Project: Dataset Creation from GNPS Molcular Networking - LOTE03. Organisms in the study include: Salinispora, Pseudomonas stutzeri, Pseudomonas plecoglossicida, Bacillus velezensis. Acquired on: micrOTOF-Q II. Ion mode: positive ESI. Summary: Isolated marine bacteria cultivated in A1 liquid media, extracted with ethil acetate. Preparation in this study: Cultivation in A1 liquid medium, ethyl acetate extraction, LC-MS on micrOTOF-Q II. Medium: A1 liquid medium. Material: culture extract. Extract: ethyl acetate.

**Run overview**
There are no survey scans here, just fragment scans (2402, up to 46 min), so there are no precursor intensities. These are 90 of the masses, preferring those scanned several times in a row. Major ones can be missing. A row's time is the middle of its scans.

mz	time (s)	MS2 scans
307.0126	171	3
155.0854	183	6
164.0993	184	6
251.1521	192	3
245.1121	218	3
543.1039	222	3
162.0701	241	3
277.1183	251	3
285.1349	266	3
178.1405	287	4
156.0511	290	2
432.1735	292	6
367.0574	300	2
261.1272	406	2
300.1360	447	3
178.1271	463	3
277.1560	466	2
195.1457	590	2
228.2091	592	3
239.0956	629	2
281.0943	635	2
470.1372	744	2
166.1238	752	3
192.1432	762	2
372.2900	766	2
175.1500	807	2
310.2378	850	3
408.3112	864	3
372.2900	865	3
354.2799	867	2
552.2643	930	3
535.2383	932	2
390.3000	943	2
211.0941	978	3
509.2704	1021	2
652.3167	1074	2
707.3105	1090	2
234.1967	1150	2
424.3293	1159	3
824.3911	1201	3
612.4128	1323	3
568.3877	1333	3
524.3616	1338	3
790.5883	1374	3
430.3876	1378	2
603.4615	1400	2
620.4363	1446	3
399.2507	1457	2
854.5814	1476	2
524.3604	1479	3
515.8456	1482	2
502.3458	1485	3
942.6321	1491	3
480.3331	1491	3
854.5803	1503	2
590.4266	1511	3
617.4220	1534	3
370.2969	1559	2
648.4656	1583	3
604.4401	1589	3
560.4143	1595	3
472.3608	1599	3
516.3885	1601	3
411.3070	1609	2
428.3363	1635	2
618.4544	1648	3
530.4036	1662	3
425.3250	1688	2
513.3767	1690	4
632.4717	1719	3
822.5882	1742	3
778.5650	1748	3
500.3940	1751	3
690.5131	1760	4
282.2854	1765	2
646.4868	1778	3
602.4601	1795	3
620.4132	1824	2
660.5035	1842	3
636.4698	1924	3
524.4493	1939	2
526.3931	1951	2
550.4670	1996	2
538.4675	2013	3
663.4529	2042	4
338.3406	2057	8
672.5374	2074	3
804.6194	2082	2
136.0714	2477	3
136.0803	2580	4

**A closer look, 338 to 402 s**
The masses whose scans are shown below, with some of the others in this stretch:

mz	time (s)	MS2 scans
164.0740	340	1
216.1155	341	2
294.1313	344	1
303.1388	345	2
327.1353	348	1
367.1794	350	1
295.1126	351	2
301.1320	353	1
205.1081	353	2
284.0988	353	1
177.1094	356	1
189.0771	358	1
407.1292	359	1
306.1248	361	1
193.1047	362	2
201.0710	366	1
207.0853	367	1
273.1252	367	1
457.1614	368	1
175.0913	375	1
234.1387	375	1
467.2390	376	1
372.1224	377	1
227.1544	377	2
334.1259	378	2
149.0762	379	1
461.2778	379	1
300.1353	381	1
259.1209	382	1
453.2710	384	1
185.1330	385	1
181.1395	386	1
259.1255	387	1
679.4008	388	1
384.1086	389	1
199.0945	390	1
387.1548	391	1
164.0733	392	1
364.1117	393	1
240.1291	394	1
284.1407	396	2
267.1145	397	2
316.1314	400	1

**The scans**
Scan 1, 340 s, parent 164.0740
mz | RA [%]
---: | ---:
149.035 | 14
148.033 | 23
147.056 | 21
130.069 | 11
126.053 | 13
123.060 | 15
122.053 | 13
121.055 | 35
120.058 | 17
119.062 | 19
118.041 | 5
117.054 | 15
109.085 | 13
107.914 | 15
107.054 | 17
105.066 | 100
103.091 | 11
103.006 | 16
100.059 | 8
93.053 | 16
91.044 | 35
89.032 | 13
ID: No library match. Formula: undetermined.

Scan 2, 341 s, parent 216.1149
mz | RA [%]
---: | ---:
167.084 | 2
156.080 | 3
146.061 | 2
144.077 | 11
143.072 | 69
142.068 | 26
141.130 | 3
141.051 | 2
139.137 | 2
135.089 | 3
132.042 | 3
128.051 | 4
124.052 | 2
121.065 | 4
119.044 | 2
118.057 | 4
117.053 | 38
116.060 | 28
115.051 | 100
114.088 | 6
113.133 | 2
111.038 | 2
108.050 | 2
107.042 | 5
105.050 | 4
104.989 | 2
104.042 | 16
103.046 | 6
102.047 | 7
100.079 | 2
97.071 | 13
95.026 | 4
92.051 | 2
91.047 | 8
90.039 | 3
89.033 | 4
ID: Ion formula probably C12H14N3O+. Much of the strong signal is not assigned to this ion.

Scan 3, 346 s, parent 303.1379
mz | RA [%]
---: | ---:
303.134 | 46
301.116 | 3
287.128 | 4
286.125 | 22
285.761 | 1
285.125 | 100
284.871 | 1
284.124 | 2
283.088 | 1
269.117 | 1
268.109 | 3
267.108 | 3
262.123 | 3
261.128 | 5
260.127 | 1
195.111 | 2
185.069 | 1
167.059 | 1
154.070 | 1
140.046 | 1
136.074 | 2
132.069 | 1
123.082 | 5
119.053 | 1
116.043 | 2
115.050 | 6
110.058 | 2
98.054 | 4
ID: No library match. Formula: undetermined. Mass differences fit H2O to 285.125. Small ions: 123.082 C8H11O+.

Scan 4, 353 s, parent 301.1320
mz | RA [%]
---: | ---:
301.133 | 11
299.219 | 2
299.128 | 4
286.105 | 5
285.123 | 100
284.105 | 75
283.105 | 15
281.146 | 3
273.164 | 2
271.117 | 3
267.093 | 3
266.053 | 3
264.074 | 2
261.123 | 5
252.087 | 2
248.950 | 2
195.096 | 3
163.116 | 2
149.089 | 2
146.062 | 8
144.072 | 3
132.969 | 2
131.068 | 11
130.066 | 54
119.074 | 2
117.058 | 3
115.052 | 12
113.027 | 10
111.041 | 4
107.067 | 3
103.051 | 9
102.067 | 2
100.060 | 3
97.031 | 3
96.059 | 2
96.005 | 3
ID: Ion formula probably C15H17N4O3+. This scan alone may not settle the call.

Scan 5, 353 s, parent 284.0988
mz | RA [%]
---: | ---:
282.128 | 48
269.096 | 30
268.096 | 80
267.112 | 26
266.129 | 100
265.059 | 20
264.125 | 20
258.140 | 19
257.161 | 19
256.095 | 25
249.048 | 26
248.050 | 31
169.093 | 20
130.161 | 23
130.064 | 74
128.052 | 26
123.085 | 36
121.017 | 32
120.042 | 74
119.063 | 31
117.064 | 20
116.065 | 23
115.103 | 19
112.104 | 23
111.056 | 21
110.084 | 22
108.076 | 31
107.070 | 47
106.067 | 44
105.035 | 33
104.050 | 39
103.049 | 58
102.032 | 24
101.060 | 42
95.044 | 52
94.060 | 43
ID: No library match. Formula: undetermined. Small ions: 117.064 C4H9N2O2+, 107.070 C4H11O3+.

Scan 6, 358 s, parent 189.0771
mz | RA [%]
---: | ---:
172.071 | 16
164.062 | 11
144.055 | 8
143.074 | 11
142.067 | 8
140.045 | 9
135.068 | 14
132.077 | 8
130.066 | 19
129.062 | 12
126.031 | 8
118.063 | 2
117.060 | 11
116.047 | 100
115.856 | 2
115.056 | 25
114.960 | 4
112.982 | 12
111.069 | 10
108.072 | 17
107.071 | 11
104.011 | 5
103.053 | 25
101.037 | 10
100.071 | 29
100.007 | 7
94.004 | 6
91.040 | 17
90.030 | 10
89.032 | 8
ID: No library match. Ranked ion formulas (unconfirmed): C8H13O5+, score 0.32.

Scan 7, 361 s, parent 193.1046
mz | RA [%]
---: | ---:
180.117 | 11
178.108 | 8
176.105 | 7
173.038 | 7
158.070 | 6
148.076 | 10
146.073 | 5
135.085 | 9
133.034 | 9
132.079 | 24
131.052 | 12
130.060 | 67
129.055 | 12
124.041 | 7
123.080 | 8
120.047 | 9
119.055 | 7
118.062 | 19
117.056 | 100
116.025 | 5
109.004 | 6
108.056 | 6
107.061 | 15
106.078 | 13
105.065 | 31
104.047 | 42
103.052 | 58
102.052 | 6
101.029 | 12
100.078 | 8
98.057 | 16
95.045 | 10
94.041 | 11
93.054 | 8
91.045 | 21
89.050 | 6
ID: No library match. Formula: undetermined. Small ions: 100.078 C5H10NO+, 93.054 C3H9O3+.

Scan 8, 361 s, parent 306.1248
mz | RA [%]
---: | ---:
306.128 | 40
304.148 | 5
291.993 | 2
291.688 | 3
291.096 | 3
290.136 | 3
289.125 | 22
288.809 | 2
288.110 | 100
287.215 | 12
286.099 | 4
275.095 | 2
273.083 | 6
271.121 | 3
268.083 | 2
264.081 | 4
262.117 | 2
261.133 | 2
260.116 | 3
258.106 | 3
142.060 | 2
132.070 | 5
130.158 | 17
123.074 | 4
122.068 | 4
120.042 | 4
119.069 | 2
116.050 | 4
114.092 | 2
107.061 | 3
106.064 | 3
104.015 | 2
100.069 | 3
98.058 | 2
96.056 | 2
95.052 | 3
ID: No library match. Ranked ion formulas (unconfirmed): C9H26NO6P2+, score 0.13.

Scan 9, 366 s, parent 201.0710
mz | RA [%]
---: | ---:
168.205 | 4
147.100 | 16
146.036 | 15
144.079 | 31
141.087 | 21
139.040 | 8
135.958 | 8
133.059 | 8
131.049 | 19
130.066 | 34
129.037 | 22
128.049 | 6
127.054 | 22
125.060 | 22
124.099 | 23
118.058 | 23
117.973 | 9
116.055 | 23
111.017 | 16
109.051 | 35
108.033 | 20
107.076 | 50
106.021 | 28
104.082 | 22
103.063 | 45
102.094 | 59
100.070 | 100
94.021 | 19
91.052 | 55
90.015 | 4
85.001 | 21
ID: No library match. Formula: undetermined.

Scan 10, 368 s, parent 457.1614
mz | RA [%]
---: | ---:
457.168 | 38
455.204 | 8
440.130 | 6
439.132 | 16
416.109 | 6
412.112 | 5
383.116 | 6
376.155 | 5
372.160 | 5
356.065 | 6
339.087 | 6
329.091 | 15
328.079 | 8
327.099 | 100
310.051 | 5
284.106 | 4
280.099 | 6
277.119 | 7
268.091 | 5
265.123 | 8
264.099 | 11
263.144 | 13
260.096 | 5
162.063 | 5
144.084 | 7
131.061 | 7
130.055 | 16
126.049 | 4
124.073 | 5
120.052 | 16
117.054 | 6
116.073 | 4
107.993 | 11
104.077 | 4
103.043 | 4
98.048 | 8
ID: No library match. Ranked ion formulas (unconfirmed): C23H25N2O8+, score 0.13. Small ions: 117.054 C5H9O3+.

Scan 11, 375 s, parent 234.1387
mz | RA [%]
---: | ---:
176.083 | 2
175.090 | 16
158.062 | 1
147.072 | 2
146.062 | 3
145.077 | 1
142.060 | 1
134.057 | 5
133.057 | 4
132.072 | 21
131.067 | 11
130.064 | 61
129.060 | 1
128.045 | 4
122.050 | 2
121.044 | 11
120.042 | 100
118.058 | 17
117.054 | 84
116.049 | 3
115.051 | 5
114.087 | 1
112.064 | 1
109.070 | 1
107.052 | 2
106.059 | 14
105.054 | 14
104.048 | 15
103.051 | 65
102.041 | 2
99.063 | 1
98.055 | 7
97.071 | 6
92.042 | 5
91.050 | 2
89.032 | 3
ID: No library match. Formula: undetermined.

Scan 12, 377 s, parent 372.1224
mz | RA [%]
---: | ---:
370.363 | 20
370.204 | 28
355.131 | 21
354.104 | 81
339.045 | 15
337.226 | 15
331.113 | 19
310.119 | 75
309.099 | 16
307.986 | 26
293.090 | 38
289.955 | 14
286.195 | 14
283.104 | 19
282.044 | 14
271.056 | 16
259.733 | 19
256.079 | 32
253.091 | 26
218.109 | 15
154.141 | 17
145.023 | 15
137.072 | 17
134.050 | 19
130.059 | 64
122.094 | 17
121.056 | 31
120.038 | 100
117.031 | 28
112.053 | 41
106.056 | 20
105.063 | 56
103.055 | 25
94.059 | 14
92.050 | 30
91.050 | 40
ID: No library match. Ranked ion formulas (unconfirmed): C16H20F2N3O3S+, score 0.32.

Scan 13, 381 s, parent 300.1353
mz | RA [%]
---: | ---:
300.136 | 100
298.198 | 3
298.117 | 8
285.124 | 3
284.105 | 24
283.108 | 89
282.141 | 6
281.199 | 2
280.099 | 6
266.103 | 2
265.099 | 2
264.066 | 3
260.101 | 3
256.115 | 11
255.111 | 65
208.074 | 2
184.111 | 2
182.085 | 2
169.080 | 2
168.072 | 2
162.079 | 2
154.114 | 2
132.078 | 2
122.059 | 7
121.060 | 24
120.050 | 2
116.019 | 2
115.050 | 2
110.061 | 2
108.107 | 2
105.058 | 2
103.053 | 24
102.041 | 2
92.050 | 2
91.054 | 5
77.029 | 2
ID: Likely formula C16H17N3O3 ([M+H]+, ion C16H18N3O3+).

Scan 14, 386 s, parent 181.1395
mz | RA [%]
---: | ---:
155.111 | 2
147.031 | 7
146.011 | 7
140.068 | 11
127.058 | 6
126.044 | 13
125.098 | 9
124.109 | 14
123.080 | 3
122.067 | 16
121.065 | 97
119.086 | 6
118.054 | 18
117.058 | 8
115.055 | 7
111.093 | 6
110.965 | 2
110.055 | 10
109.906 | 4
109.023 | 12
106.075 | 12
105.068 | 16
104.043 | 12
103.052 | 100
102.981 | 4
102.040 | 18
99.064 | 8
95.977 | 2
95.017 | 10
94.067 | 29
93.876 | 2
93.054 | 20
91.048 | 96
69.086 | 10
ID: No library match. Formula: undetermined.

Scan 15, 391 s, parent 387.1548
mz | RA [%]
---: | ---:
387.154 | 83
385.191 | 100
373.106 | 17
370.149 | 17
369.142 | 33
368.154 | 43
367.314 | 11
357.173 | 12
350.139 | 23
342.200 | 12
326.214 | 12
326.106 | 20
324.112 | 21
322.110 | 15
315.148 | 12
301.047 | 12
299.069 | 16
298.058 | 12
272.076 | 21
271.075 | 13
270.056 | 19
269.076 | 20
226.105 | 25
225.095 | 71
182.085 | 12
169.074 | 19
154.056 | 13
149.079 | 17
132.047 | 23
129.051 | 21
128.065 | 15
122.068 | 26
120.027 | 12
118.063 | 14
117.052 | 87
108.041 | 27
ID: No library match. Formula: undetermined. Mass differences fit H2O to 369.142.

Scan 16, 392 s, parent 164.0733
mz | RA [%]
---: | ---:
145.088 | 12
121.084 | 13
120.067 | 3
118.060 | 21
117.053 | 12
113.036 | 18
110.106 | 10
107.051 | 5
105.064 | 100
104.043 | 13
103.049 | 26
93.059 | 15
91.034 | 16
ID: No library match. Formula: undetermined.

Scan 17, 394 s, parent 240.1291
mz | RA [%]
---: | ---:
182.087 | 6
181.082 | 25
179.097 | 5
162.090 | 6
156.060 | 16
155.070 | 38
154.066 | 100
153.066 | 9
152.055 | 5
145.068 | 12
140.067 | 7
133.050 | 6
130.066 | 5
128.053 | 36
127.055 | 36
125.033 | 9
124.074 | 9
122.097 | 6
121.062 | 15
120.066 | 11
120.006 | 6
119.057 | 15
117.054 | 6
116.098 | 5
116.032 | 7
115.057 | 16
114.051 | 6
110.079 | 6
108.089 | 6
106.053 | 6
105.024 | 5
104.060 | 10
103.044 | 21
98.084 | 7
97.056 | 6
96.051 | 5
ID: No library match. Formula: undetermined. Small ions: 122.097 C8H12N+, 117.054 C5H9O3+.

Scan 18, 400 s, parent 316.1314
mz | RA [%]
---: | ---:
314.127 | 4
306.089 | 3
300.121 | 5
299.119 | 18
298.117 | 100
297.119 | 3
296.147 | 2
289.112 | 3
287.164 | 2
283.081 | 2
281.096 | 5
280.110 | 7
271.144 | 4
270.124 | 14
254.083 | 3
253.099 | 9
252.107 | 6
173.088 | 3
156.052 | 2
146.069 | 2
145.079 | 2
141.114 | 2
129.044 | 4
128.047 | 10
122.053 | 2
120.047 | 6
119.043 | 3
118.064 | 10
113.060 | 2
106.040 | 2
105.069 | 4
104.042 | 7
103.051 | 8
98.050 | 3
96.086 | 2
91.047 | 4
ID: Likely formula C16H17N3O4 ([M+H]+, ion C16H18N3O4+).

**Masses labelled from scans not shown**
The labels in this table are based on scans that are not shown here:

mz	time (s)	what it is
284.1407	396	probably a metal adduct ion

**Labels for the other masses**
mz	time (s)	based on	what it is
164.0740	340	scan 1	unassigned
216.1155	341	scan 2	tentatively C12H14N3O+ (the spectrum may be mixed)
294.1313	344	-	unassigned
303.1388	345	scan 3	unassigned
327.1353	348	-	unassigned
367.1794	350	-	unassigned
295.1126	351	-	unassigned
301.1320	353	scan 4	tentatively C15H17N4O3+
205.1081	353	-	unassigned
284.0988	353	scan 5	unassigned
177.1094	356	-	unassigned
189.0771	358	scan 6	unassigned
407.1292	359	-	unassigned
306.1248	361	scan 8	unassigned
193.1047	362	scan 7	unassigned
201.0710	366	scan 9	unassigned
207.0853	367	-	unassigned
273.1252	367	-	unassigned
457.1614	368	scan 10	unassigned
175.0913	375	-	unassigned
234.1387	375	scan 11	unassigned
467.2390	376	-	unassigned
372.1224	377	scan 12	unassigned
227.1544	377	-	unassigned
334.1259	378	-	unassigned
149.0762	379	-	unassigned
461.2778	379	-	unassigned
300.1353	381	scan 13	probably C16H17N3O3 [M+H]+
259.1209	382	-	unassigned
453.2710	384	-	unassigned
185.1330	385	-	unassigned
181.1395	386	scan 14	unassigned
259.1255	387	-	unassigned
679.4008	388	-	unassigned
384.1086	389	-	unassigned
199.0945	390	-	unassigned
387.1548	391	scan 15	unassigned
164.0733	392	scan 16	unassigned
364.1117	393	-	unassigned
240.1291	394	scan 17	unassigned
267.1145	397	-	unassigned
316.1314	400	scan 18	probably C16H17N3O4 [M+H]+